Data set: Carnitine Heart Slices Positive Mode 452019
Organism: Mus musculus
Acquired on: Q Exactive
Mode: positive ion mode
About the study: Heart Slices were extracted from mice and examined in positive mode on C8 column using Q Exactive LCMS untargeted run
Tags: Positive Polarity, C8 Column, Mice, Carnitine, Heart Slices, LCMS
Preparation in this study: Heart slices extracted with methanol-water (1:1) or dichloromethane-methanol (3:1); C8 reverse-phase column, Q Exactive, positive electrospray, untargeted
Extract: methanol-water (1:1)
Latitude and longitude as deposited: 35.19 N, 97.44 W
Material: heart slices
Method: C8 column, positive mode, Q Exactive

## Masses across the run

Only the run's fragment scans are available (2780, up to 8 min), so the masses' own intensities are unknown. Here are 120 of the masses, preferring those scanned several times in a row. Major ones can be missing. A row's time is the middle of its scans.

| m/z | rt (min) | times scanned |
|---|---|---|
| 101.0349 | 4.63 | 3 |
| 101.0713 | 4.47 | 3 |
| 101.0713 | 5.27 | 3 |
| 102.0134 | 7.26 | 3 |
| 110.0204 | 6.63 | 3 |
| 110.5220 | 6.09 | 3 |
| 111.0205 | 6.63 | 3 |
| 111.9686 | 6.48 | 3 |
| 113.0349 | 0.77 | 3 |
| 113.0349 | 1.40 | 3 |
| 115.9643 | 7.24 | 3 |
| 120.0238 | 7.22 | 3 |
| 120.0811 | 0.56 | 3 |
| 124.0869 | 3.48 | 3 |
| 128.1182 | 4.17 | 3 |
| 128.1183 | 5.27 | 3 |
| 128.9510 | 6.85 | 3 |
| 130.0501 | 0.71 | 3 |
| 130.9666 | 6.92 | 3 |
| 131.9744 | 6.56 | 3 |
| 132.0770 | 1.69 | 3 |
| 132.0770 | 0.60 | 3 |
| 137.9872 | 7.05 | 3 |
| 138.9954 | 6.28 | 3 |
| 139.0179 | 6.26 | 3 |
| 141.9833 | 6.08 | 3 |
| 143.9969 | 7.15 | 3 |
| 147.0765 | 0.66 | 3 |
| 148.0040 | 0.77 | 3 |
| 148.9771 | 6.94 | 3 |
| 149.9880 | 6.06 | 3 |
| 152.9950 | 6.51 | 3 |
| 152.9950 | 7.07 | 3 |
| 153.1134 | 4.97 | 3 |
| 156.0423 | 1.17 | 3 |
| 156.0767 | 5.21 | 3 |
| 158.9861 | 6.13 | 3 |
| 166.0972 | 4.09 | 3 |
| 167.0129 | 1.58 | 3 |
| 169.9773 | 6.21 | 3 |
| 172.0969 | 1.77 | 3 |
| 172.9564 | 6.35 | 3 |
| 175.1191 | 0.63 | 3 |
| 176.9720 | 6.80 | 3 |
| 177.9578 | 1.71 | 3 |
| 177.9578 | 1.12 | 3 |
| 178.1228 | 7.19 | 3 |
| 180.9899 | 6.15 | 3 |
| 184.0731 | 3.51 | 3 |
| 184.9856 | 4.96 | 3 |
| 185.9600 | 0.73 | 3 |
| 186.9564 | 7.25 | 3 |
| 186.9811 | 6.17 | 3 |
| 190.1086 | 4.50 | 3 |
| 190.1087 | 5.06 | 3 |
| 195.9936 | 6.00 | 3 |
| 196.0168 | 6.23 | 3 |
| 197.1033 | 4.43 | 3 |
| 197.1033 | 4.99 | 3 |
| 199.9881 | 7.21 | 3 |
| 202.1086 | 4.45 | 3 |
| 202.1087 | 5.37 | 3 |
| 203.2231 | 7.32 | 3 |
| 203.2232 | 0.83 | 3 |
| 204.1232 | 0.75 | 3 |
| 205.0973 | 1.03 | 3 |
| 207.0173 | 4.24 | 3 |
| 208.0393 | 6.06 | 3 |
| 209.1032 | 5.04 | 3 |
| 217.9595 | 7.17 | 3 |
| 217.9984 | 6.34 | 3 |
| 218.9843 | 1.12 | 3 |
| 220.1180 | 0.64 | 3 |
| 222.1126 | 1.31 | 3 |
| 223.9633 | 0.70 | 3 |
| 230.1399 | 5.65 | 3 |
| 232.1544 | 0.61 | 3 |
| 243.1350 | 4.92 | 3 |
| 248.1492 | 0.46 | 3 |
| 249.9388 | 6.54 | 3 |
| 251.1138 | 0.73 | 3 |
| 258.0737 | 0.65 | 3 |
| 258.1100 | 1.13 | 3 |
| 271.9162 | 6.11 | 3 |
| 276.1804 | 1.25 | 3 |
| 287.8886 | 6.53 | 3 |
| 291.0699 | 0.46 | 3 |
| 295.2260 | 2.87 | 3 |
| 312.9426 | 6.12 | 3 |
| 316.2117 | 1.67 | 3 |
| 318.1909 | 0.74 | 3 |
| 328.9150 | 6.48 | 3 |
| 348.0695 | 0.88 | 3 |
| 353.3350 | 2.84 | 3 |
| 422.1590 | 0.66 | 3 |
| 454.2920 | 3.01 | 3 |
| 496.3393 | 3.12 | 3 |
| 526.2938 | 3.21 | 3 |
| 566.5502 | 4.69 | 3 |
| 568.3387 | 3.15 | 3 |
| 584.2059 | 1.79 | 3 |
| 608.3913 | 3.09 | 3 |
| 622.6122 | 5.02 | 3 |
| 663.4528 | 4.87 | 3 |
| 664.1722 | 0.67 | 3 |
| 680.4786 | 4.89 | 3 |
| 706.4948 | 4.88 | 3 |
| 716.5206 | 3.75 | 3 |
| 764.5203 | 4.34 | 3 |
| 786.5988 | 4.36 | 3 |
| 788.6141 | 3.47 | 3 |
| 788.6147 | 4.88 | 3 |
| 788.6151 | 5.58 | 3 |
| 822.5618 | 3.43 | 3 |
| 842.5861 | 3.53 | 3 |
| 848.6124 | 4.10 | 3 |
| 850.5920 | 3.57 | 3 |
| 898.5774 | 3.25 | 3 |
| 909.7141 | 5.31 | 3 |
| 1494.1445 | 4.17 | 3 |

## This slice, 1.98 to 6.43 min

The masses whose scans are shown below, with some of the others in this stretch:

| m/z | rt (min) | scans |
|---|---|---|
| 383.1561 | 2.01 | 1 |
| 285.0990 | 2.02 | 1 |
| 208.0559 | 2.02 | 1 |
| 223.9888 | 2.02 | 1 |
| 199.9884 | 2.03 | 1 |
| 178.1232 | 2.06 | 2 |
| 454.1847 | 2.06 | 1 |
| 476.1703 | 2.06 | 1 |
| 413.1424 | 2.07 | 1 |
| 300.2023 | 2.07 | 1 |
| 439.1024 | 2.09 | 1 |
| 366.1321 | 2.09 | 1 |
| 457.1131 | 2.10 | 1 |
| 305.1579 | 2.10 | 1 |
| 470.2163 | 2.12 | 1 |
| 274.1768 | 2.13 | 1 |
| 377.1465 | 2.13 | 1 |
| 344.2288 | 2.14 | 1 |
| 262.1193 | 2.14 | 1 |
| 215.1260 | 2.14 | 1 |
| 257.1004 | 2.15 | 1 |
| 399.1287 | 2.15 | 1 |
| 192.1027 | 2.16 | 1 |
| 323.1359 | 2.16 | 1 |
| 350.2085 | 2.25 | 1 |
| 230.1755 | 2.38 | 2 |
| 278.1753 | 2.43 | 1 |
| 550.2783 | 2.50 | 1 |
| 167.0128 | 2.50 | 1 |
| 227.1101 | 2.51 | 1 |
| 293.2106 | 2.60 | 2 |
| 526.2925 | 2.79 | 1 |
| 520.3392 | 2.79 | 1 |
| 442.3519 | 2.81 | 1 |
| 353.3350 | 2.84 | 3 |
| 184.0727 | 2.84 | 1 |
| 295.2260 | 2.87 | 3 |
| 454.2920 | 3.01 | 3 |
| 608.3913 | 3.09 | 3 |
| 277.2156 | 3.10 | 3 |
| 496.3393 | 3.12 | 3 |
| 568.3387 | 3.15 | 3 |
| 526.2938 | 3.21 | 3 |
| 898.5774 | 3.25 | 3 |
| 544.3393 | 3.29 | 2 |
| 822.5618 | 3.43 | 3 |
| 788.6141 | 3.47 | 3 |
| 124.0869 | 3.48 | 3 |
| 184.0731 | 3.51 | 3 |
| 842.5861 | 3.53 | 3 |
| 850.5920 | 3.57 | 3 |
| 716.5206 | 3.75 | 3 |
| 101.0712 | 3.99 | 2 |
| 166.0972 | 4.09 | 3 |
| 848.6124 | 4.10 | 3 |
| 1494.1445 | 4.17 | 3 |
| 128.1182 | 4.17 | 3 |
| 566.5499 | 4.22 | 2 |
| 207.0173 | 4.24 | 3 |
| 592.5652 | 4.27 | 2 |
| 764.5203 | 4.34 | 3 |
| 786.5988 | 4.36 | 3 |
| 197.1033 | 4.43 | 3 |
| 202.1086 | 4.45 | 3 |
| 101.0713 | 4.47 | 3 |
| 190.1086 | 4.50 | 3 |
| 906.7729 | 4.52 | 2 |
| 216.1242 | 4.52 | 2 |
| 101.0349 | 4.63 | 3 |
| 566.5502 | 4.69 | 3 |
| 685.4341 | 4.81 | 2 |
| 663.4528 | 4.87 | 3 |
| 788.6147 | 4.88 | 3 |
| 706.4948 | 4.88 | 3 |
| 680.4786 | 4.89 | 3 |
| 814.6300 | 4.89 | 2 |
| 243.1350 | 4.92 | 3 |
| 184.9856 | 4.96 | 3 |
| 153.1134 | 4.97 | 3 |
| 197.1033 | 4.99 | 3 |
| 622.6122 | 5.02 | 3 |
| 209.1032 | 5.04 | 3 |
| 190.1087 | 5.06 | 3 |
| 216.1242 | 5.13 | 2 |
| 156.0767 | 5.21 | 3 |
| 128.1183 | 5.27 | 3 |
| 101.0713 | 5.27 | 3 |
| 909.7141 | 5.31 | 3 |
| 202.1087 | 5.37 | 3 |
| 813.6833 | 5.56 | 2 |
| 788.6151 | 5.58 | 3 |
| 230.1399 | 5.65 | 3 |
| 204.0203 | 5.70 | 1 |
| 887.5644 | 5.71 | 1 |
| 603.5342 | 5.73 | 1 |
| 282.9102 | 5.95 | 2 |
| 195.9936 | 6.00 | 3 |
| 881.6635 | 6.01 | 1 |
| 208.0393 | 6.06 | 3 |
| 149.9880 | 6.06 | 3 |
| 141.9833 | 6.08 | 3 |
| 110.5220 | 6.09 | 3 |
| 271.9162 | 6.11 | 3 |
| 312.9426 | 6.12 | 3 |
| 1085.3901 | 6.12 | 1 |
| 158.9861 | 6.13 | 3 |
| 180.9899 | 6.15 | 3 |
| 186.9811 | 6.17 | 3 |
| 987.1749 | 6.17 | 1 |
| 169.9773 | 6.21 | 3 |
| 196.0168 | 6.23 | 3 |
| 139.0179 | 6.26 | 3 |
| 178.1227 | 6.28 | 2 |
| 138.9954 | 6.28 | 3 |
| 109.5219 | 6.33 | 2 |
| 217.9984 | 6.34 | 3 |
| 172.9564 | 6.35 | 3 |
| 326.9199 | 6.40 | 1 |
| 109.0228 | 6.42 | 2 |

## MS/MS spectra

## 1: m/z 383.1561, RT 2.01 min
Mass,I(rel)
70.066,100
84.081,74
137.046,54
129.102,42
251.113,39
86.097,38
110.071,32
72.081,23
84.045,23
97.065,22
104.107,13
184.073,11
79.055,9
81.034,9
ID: Ranked ion formulas (unconfirmed): C16H23N4O7+ 0.20. Fragments with one fitting formula: 110.071 C5H8N3+, 104.107 C5H14NO+, 97.065 C6H9O+, 86.097 C5H12N+, 84.081 C5H10N+, 84.045 C4H6NO+, 81.034 C5H5O+, 79.055 C6H7+, 72.081 C4H10N+, 70.066 C4H8N+. Possible markers: 110.071 (histidine immonium), 84.081 (lysine or pipecolate immonium), 84.045 (glutamate or glutamine fragment).

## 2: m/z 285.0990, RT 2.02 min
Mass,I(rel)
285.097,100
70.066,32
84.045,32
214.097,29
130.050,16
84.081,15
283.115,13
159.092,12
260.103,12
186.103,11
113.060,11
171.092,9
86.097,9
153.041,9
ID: Fragments with one fitting formula: 171.092 C11H11N2+, 159.092 C10H11N2+, 130.050 C5H8NO3+, 86.097 C5H12N+, 84.081 C5H10N+, 84.045 C4H6NO+, 70.066 C4H8N+. Possible markers: 159.092 (tryptophan immonium), 86.097 (leucine or isoleucine immonium), 84.081 (lysine or pipecolate immonium).

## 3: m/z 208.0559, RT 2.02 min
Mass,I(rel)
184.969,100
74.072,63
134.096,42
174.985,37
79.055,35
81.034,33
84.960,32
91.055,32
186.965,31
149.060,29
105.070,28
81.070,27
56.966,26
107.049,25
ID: Fragments with one fitting formula: 105.070 C8H9+, 91.055 C7H7+, 81.070 C6H9+, 81.034 C5H5O+, 79.055 C6H7+, 74.072 C2H8N3+. Possible markers: 91.055 (benzyl or tropylium).

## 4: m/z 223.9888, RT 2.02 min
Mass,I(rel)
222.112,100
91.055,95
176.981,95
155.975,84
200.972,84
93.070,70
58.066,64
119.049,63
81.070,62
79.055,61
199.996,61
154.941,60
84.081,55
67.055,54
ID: Reads as inorganic or metal-containing ion. This scan alone may not settle the call.

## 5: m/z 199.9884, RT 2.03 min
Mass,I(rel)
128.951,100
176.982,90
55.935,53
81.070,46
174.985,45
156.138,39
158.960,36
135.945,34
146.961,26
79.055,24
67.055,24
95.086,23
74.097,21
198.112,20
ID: Reads as inorganic or metal-containing ion. This scan alone may not settle the call.

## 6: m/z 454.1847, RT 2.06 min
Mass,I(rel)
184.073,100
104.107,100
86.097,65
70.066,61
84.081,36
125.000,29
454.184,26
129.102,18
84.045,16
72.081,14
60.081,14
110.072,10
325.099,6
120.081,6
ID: Fragments with one fitting formula: 120.081 C8H10N+, 110.072 C5H8N3+, 104.107 C5H14NO+, 86.097 C5H12N+, 84.081 C5H10N+, 84.045 C4H6NO+, 72.081 C4H10N+, 70.066 C4H8N+, 60.081 C3H10N+. Possible markers: 104.107 (choline), 84.081 (lysine or pipecolate immonium), 84.045 (glutamate or glutamine fragment).

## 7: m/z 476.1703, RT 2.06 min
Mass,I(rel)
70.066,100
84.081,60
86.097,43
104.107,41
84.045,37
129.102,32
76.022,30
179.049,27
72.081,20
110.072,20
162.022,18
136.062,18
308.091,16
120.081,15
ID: Fragments with one fitting formula: 120.081 C8H10N+, 110.072 C5H8N3+, 104.107 C5H14NO+, 86.097 C5H12N+, 84.081 C5H10N+, 84.045 C4H6NO+, 72.081 C4H10N+, 70.066 C4H8N+. Possible markers: 110.072 (histidine immonium), 104.107 (choline), 84.081 (lysine or pipecolate immonium).

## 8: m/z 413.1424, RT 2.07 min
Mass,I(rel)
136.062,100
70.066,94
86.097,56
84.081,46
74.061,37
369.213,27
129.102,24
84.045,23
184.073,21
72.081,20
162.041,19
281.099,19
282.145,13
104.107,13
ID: [M+H]+ of C15H20N6O8; best candidate, uncertain: N6-Threonylcarbamoyladenosine, CC(O)C(NC(=O)Nc1ncnc2c1ncn2C1OC(CO)C(O)C1O)C(=O)O.
Candidates for C15H20N6O8 [M+H]+, with the chance of each: N6-Threonylcarbamoyladenosine, CC(O)C(NC(=O)Nc1ncnc2c1ncn2C1OC(CO)C(O)C1O)C(=O)O: 67%; something else: 33%
Peaks: 70.066 C4H8N+; 72.081 C4H10N+; 74.061 C3H8NO+; 84.045 C4H6NO+; 84.081 C5H10N+; 86.097 C5H12N+; 104.107 C5H14NO+; 129.102 C6H13N2O+

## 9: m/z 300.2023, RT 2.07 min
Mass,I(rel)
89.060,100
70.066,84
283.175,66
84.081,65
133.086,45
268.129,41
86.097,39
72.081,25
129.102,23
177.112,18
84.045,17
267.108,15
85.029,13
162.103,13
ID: Ion formula probably C12H30NO7+. This scan alone may not settle the call.
Peaks: 85.029 C4H5O2+; 89.060 C4H9O2+; 133.086 C6H13O3+; 283.175 C12H27O7+ (loss of NH3)

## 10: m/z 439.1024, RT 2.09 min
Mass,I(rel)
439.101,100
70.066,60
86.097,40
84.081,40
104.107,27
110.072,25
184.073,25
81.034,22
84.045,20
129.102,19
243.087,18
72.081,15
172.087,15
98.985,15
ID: Ion formula probably C17H20N4O8P+.
Candidates for C17H19N4O8P [M+H]+, with the chance of each: Cc1cc2nc3c(O)nc(=O)nc-3n(CC(O)C(O)C3COP(=O)(O)O3)c2cc1C: 48%; something else: 52%
Peaks: 70.066 C4H8N+; 72.081 C4H10N+; 81.034 C5H5O+; 84.045 C4H6NO+; 84.081 C5H10N+; 86.097 C5H12N+; 98.985 H4O4P+; 104.107 C5H14NO+; 110.072 C5H8N3+; 129.102 C6H13N2O+; 172.087 C10H10N3+; 439.101 precursor

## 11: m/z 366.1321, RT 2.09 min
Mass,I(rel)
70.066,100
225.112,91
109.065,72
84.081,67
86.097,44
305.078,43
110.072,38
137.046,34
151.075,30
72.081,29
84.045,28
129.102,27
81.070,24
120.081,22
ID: Fragments with one fitting formula: 120.081 C8H10N+, 109.065 C7H9O+, 86.097 C5H12N+, 84.081 C5H10N+, 84.045 C4H6NO+, 81.070 C6H9+, 72.081 C4H10N+, 70.066 C4H8N+. Possible markers: 120.081 (phenylalanine immonium), 84.081 (lysine or pipecolate immonium), 84.045 (glutamate or glutamine fragment).

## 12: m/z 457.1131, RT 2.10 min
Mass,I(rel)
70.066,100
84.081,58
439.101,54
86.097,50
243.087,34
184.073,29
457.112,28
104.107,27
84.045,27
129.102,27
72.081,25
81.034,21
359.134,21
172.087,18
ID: [M+H]+ of C17H21N4O9P; best candidate, uncertain: flavin mononucleotide, Cc1cc2nc3c(O)nc(=O)nc-3n(CC(O)C(O)C(O)COP(=O)(O)O)c2cc1C. Likely class: Pteridines and derivatives.
Candidates for C17H21N4O9P [M+H]+, with the chance of each: flavin mononucleotide, Cc1cc2nc3c(O)nc(=O)nc-3n(CC(O)C(O)C(O)COP(=O)(O)O)c2cc1C: 63%; something else: 37%
Peaks: 70.066 C4H8N+; 72.081 C4H10N+; 81.034 C5H5O+; 84.045 C4H6NO+; 84.081 C5H10N+; 86.097 C5H12N+; 104.107 C5H14NO+; 129.102 C6H13N2O+; 172.087 C10H10N3+; 184.073 C5H15NO4P+; 359.134 C17H19N4O5+ (loss of H3PO4); 439.101 C17H20N4O8P+ (loss of H2O); 457.112 precursor

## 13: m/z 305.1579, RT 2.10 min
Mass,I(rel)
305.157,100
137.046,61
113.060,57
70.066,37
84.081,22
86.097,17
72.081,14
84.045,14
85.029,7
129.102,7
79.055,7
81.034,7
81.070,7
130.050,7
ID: Fragments with one fitting formula: 130.050 C5H8NO3+, 86.097 C5H12N+, 85.029 C4H5O2+, 84.081 C5H10N+, 84.045 C4H6NO+, 81.070 C6H9+, 81.034 C5H5O+, 79.055 C6H7+, 72.081 C4H10N+, 70.066 C4H8N+. Possible markers: 84.081 (lysine or pipecolate immonium), 84.045 (glutamate or glutamine fragment), 70.066 (proline immonium).

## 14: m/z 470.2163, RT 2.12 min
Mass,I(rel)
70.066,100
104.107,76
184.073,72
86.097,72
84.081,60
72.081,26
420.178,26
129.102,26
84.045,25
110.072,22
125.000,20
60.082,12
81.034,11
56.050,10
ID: Ion formula probably C19H37NO10P+. This scan alone may not settle the call.
Peaks: 56.050 C3H6N+; 60.082 C3H10N+; 70.066 C4H8N+; 72.081 C4H10N+; 81.034 C5H5O+; 84.045 C4H6NO+; 84.081 C5H10N+; 86.097 C5H12N+; 104.107 C5H14NO+; 125.000 C2H6O4P+; 184.073 C5H15NO4P+; 420.178 C18H31NO8P+

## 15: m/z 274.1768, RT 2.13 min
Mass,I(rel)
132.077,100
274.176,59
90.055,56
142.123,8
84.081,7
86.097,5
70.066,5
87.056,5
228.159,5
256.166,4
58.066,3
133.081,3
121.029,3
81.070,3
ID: Ranked ion formulas (unconfirmed): C12H24N3O4+ 0.53. Top candidate: [M+H]+ of C12H23N3O4. If C12H24N3O4+: fragment formulas: 256.166 C12H22N3O3+, 142.123 C8H16NO+, 132.077 C4H10N3O2+, 90.055 C3H8NO2+, 87.056 C3H7N2O+, 86.097 C5H12N+, 84.081 C5H10N+, 70.066 C4H8N+.

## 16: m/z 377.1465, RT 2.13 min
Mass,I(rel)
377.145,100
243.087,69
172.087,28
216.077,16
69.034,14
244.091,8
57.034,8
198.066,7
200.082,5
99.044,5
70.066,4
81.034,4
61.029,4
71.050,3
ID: Neutral formula C17H20N4O6 ([M+H]+); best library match Riboflavin, SMILES Cc1cc2nc3c(=O)[nH]c(=O)nc-3n(CC(O)C(O)C(O)CO)c2cc1C. (Organoheterocyclic compounds / Pteridines and derivatives).
Peaks: 61.029 C2H5O2+; 69.034 C4H5O+; 71.050 C4H7O+; 81.034 C5H5O+; 99.044 C5H7O2+; 172.087 C10H10N3+; 198.066 C11H8N3O+; 200.082 C11H10N3O+; 216.077 C11H10N3O2+; 377.145 precursor

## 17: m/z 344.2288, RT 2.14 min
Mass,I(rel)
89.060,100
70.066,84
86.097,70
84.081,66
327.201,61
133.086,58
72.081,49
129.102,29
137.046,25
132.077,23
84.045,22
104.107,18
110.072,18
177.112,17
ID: Ion formula probably C14H34NO8+. Likely class: Organooxygen compounds. This scan alone may not settle the call.
Peaks: 89.060 C4H9O2+; 133.086 C6H13O3+; 137.046 C4H9O5+; 177.112 C8H17O4+; 327.201 C14H31O8+ (loss of NH3)

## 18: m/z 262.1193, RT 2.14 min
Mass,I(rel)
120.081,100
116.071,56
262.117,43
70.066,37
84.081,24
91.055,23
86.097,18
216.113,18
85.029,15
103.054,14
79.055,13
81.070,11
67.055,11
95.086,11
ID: Ranked ion formulas (unconfirmed): C13H16N3O3+ 0.47. Fragments with one fitting formula: 120.081 C8H10N+, 116.071 C5H10NO2+, 103.054 C8H7+, 95.086 C7H11+, 91.055 C7H7+, 86.097 C5H12N+, 85.029 C4H5O2+, 84.081 C5H10N+, 81.070 C6H9+, 79.055 C6H7+, 70.066 C4H8N+, 67.055 C5H7+. Possible markers: 120.081 (phenylalanine immonium), 91.055 (benzyl or tropylium), 86.097 (leucine or isoleucine immonium).

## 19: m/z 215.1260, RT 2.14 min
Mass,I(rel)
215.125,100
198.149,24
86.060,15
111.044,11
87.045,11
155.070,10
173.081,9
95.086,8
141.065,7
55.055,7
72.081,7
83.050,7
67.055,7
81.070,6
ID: Neutral losses: C3H6 to 173.081. Fragments with one fitting formula: 141.065 C6H9N2O2+, 72.081 C4H10N+.

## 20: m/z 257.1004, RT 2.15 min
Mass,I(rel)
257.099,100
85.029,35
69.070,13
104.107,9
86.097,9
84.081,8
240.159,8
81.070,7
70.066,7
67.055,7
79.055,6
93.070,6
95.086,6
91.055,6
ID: Fragments with one fitting formula: 104.107 C5H14NO+, 95.086 C7H11+, 93.070 C7H9+, 91.055 C7H7+, 86.097 C5H12N+, 85.029 C4H5O2+, 84.081 C5H10N+, 81.070 C6H9+, 79.055 C6H7+, 70.066 C4H8N+, 69.070 C5H9+, 67.055 C5H7+. Possible markers: 104.107 (choline), 91.055 (benzyl or tropylium), 86.097 (leucine or isoleucine immonium).

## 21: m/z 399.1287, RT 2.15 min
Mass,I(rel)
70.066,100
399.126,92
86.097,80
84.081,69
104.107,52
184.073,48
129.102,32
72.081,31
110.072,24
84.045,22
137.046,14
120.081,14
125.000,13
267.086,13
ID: Appears at about the same time as scan 16, and together they fit one molecule, C17H20N4O6, as [M+H]+ there and [M+Na]+ here. Without that clue: Ranked ion formulas (unconfirmed): C19H19N4O6+ 0.31. Fragments with one fitting formula: 120.081 C8H10N+, 110.072 C5H8N3+, 104.107 C5H14NO+, 86.097 C5H12N+, 84.081 C5H10N+, 84.045 C4H6NO+, 72.081 C4H10N+, 70.066 C4H8N+. Possible markers: 110.072 (histidine immonium), 104.107 (choline), 84.081 (lysine or pipecolate immonium).

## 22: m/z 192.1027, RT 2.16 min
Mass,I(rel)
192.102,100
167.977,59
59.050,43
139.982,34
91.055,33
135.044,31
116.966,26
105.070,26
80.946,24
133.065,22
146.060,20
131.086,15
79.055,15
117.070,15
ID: Ion formula probably C11H14NO2+. This ion alone may not settle the call.
Peaks: 59.050 C3H7O+; 79.055 C6H7+; 91.055 C7H7+; 105.070 C8H9+ (loss of C3H5NO2); 117.070 C9H9+ (loss of C2H5NO2); 131.086 C10H11+ (loss of CH3NO2); 133.065 C9H9O+ (loss of C2H5NO); 135.044 C8H7O2+ (loss of C3H7N); 146.060 C9H8NO+ (loss of C2H6O); 192.102 precursor

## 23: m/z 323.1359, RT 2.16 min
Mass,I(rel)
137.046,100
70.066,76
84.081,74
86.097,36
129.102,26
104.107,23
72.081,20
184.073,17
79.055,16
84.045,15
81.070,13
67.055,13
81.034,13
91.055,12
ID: Fragments with one fitting formula: 104.107 C5H14NO+, 91.055 C7H7+, 86.097 C5H12N+, 84.081 C5H10N+, 84.045 C4H6NO+, 81.070 C6H9+, 81.034 C5H5O+, 79.055 C6H7+, 72.081 C4H10N+, 70.066 C4H8N+, 67.055 C5H7+. Possible markers: 104.107 (choline), 84.081 (lysine or pipecolate immonium), 84.045 (glutamate or glutamine fragment).

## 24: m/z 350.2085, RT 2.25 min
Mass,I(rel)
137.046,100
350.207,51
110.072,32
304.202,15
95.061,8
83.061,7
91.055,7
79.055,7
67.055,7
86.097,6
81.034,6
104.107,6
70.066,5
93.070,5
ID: Fragments with one fitting formula: 110.072 C5H8N3+, 104.107 C5H14NO+, 95.061 C5H7N2+, 91.055 C7H7+, 86.097 C5H12N+, 83.061 C4H7N2+, 81.034 C5H5O+, 79.055 C6H7+, 70.066 C4H8N+, 67.055 C5H7+. Possible markers: 110.072 (histidine immonium).

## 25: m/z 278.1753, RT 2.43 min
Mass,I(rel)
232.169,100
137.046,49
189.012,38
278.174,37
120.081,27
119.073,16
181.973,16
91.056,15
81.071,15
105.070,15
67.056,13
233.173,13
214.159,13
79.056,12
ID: Composition C16H24NO3+; not identified further. This scan alone may not settle the call.
Peaks: 105.070 C8H9+; 119.073 C8H9N+•; 120.081 C8H10N+; 214.159 C15H20N+ (loss of CH2O2 + H2O); 232.169 C15H22NO+ (loss of CH2O2); 278.174 precursor

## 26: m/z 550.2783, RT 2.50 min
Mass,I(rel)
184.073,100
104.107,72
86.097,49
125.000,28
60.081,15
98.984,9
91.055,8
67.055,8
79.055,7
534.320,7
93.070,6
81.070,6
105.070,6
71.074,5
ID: Ranked ion formulas (unconfirmed): C25H45NO10P+ 0.20. Fragments with one fitting formula: 105.070 C8H9+, 104.107 C5H14NO+, 93.070 C7H9+, 91.055 C7H7+, 86.097 C5H12N+, 81.070 C6H9+, 79.055 C6H7+, 67.055 C5H7+, 60.081 C3H10N+. Possible markers: 104.107 (choline).

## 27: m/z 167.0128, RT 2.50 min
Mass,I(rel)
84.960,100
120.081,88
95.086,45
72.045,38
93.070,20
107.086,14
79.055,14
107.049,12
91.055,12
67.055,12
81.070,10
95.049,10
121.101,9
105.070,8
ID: Fragments with one fitting formula: 72.045 C3H6NO+.

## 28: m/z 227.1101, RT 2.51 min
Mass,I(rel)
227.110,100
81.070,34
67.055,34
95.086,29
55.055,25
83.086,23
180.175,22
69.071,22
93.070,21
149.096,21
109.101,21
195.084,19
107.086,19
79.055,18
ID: Ion formula probably C12H19O2S+. This spectrum alone may not be enough to confirm it.
Peaks: 55.055 C4H7+; 67.055 C5H7+; 69.071 C5H9+; 79.055 C6H7+; 81.070 C6H9+; 83.086 C6H11+; 93.070 C7H9+; 95.086 C7H11+; 107.086 C8H11+; 109.101 C8H13+; 149.096 C10H13O+ (loss of C2H6OS); 195.084 C11H15OS+ (loss of CH4O); 227.110 precursor

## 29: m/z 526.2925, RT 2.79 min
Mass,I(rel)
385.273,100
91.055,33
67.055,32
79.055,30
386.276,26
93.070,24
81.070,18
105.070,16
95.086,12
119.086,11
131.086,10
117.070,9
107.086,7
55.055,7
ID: LPE 22:6, C27H44NO7P, [M+H]+; lysophosphatidylethanolamine by its class-specific fragments.
Peaks: 55.055 C4H7+; 67.055 C5H7+; 79.055 C6H7+; 81.070 C6H9+; 91.055 C7H7+; 93.070 C7H9+; 95.086 C7H11+; 105.070 C8H9+; 107.086 C8H11+; 117.070 C9H9+; 119.086 C9H11+; 131.086 C10H11+

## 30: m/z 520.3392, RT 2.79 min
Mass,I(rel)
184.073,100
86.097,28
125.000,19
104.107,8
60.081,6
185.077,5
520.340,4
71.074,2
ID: Level 3: LPC 18:2 | C26H50NO7P | [M+H]+.
Peaks: 60.081 C3H10N+; 86.097 C5H12N+; 104.107 C5H14NO+; 125.000 C2H6O4P+; 184.073 C5H15NO4P+; 520.340 precursor

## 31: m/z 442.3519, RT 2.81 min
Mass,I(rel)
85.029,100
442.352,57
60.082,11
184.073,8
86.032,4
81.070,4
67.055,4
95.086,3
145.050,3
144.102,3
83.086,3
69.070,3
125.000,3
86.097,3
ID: CAR 18:1;O, C25H47NO5, [M+H]+; acylcarnitine by its class-specific fragments.
Peaks: 60.082 C3H10N+; 85.029 C4H5O2+; 442.352 precursor

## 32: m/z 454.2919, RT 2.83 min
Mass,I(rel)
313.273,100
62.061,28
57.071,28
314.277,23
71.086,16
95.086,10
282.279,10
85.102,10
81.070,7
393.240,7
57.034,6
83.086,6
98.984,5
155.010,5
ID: LPE 16:0, C21H44NO7P, [M+H]+; lysophosphatidylethanolamine by its class-specific fragments.
Peaks: 57.034 C3H5O+; 57.071 C4H9+; 62.061 C2H8NO+; 71.086 C5H11+; 81.070 C6H9+; 83.086 C6H11+; 85.102 C6H13+; 95.086 C7H11+; 98.984 H4O4P+; 155.010 C3H8O5P+; 282.279 C18H36NO+; 313.273 C19H37O3+; 393.240 C19H38O6P+ (loss of C2H7NO)

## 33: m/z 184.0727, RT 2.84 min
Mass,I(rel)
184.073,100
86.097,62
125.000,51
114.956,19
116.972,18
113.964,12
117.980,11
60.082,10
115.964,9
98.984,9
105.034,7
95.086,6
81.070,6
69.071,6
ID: Composition C5H15NO4P+; not identified further. Possibly formed in the source.
Peaks: 60.082 C3H10N+; 69.071 C5H9+; 86.097 C5H12N+ (loss of H3PO4); 98.984 H4O4P+ (loss of C5H11N); 125.000 C2H6O4P+ (loss of C3H9N); 184.073 precursor

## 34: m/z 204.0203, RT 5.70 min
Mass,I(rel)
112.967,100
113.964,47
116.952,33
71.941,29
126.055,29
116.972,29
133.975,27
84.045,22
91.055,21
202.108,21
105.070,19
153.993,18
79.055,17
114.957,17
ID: Unknown.

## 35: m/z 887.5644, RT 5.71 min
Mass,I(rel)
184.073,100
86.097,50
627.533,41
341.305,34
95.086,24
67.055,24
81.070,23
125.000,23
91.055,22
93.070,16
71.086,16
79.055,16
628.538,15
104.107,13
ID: Fragments with one fitting formula: 104.107 C5H14NO+, 95.086 C7H11+, 93.070 C7H9+, 91.055 C7H7+, 86.097 C5H12N+, 81.070 C6H9+, 79.055 C6H7+, 71.086 C5H11+, 67.055 C5H7+. Possible markers: 91.055 (benzyl or tropylium).

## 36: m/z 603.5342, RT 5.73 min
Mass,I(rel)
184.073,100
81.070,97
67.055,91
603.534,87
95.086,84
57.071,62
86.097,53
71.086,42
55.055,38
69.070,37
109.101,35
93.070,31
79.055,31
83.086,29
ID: Fragments with one fitting formula: 109.101 C8H13+, 95.086 C7H11+, 93.070 C7H9+, 86.097 C5H12N+, 83.086 C6H11+, 81.070 C6H9+, 79.055 C6H7+, 71.086 C5H11+, 69.070 C5H9+, 67.055 C5H7+, 57.071 C4H9+, 55.055 C4H7+.

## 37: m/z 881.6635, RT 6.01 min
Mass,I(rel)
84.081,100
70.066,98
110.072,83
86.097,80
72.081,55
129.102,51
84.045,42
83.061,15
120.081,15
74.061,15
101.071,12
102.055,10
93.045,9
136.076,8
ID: Fragments with one fitting formula: 120.081 C8H10N+, 110.072 C5H8N3+, 102.055 C4H8NO2+, 101.071 C4H9N2O+, 93.045 C5H5N2+, 86.097 C5H12N+, 84.081 C5H10N+, 84.045 C4H6NO+, 83.061 C4H7N2+, 74.061 C3H8NO+, 72.081 C4H10N+, 70.066 C4H8N+. Possible markers: 110.072 (histidine immonium), 84.081 (lysine or pipecolate immonium), 84.045 (glutamate or glutamine fragment).

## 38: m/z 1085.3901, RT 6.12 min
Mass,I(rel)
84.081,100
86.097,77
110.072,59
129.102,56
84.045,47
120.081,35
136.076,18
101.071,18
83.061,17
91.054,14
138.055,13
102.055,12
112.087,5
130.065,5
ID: Fragments with one fitting formula: 136.076 C8H10NO+, 120.081 C8H10N+, 112.087 C5H10N3+, 110.072 C5H8N3+, 102.055 C4H8NO2+, 101.071 C4H9N2O+, 91.054 C7H7+, 86.097 C5H12N+, 84.081 C5H10N+, 84.045 C4H6NO+, 83.061 C4H7N2+. Possible markers: 136.076 (tyrosine immonium), 120.081 (phenylalanine immonium), 110.072 (histidine immonium).

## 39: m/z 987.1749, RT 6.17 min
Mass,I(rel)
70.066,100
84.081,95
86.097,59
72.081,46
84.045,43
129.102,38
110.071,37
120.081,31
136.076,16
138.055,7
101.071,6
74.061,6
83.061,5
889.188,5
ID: Fragments with one fitting formula: 120.081 C8H10N+, 110.071 C5H8N3+, 101.071 C4H9N2O+, 86.097 C5H12N+, 84.081 C5H10N+, 84.045 C4H6NO+, 83.061 C4H7N2+, 74.061 C3H8NO+, 72.081 C4H10N+, 70.066 C4H8N+. Possible markers: 120.081 (phenylalanine immonium), 110.071 (histidine immonium), 86.097 (leucine or isoleucine immonium).

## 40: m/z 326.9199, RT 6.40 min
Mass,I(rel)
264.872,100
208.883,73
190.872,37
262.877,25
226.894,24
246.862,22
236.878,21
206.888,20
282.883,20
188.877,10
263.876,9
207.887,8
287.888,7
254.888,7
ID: Reads as inorganic or metal-containing ion.

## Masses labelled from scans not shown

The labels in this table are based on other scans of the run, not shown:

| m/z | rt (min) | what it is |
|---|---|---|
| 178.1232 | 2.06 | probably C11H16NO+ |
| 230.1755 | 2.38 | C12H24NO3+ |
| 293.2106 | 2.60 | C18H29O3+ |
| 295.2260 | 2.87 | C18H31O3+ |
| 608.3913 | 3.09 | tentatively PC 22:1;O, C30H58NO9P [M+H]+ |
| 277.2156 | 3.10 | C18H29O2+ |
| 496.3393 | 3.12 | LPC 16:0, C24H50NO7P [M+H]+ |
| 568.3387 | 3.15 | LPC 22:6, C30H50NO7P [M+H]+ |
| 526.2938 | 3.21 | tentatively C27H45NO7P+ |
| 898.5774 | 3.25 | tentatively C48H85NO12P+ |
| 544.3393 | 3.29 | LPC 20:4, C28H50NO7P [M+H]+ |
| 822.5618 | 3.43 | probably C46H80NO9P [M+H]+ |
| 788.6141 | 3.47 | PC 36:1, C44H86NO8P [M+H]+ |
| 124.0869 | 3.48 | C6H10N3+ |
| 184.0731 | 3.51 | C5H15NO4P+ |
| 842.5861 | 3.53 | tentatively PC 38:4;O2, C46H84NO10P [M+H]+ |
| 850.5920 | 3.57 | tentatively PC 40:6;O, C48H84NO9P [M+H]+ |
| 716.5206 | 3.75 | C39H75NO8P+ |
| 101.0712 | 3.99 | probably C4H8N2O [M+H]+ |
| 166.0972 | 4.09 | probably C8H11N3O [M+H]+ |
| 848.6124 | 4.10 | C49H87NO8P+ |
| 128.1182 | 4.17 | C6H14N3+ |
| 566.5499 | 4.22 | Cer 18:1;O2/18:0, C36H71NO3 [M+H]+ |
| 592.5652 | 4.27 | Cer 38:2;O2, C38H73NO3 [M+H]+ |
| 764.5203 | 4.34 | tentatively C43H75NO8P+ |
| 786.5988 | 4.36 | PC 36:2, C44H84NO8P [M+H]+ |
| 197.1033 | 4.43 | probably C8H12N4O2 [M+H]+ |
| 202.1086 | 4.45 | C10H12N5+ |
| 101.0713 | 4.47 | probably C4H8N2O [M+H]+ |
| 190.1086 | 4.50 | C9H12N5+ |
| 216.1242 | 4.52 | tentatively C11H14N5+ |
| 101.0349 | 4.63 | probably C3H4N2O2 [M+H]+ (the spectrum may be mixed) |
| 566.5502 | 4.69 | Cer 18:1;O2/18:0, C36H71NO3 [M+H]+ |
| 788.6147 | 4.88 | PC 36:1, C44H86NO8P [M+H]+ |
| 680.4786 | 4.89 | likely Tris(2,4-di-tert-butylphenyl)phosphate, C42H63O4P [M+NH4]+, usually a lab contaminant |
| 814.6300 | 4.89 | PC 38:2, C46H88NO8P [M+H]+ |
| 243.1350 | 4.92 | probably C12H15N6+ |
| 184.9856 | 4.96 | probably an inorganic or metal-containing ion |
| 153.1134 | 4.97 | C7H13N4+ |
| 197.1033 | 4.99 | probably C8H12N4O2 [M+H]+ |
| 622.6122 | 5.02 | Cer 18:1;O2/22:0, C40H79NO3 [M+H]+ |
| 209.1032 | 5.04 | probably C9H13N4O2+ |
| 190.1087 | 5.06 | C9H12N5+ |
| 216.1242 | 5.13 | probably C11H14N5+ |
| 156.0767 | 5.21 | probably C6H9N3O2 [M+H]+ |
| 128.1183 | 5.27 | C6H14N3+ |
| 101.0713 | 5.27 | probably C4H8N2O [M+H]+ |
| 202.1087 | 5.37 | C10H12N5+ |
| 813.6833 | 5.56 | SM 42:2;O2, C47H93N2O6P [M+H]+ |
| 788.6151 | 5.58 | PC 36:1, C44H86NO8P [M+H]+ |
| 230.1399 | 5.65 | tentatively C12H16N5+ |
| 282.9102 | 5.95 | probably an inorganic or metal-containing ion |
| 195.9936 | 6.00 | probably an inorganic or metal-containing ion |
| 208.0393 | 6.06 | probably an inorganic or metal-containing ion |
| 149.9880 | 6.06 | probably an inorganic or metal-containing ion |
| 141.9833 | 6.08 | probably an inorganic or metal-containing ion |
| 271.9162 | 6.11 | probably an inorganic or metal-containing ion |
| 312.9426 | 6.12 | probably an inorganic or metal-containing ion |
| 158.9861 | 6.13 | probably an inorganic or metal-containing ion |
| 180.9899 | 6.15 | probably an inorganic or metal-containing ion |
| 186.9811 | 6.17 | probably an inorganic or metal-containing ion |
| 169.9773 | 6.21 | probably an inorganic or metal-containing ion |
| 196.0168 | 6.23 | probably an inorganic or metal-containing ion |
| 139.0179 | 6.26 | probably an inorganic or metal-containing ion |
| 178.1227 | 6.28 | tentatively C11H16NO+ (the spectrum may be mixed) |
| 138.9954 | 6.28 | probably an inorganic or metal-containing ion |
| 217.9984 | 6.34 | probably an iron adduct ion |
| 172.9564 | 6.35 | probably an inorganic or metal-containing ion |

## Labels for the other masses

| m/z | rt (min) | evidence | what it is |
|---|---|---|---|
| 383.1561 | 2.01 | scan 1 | unlabelled |
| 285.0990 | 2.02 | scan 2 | unlabelled |
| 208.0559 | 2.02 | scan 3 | unlabelled |
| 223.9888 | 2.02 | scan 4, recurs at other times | probably an inorganic or metal-containing ion (perhaps background, or a peak's tail) |
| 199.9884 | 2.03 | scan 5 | probably an inorganic or metal-containing ion |
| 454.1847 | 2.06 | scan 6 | unlabelled |
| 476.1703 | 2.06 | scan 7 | unlabelled |
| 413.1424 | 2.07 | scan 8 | tentatively N6-Threonylcarbamoyladenosine, C15H20N6O8 [M+H]+ |
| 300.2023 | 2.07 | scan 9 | tentatively C12H30NO7+ |
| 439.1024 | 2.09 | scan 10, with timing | probably [M+H-H2O]+ of the molecule that gives 457.1131 (tentatively flavin mononucleotide) |
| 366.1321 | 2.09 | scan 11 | unlabelled |
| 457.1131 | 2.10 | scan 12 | tentatively flavin mononucleotide, C17H21N4O9P [M+H]+ |
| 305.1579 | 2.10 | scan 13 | unlabelled |
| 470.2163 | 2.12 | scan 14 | tentatively C19H37NO10P+ |
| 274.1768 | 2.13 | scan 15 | unlabelled |
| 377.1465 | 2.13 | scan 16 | putatively Riboflavin, C17H20N4O6 [M+H]+ |
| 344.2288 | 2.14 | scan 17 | tentatively C14H34NO8+ |
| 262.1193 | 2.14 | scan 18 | unlabelled |
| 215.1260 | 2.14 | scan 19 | unlabelled |
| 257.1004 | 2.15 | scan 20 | unlabelled |
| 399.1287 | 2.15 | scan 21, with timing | probably [M+Na]+ of the molecule that gives 377.1465 (putatively Riboflavin) |
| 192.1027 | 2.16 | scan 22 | tentatively C11H14NO2+ |
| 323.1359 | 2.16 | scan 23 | unlabelled |
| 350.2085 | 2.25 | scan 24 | unlabelled |
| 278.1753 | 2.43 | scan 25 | probably C16H24NO3+ |
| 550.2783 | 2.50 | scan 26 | unlabelled |
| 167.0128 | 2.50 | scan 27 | unlabelled |
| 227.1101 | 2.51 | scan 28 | tentatively C12H19O2S+ |
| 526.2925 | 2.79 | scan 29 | LPE 22:6, C27H44NO7P [M+H]+ |
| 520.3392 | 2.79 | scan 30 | LPC 18:2, C26H50NO7P [M+H]+ |
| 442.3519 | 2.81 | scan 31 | CAR 18:1;O, C25H47NO5 [M+H]+ |
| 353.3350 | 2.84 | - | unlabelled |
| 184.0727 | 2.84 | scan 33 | C5H15NO4P+ |
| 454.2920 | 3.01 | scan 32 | LPE 16:0, C21H44NO7P [M+H]+ |
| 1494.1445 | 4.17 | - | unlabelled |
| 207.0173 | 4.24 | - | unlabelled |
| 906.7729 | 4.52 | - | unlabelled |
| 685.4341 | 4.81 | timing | probably [M+Na]+ of the molecule that gives 680.4786 (likely Tris(2,4-di-tert-butylphenyl)phosphate), usually a lab contaminant |
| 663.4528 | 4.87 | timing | probably [M+H]+ of the molecule that gives 680.4786 (likely Tris(2,4-di-tert-butylphenyl)phosphate), usually a lab contaminant |
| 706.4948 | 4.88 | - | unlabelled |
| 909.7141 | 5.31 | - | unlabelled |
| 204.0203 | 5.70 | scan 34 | unlabelled |
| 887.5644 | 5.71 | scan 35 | unlabelled |
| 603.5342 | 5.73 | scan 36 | unlabelled |
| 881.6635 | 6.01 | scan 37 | unlabelled |
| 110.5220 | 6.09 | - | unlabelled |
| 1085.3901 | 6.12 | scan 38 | unlabelled |
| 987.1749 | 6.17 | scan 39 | unlabelled |
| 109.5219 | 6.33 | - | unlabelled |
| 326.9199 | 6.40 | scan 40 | probably an inorganic or metal-containing ion |
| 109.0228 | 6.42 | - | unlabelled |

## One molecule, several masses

- At 2.10 min, 2 masses probably come from one molecule, tentatively flavin mononucleotide (C17H21N4O9P): 457.1131 [M+H]+ and 439.1024 [M+H-H2O]+.
- At 2.13 min, 2 masses probably come from one molecule, putatively Riboflavin (C17H20N4O6): 377.1465 [M+H]+ and 399.1287 [M+Na]+.
- At 4.89 min, 3 masses probably come from one molecule, likely Tris(2,4-di-tert-butylphenyl)phosphate (C42H63O4P), usually a lab contaminant: 680.4786 [M+NH4]+, 663.4528 [M+H]+ and 685.4341 [M+Na]+.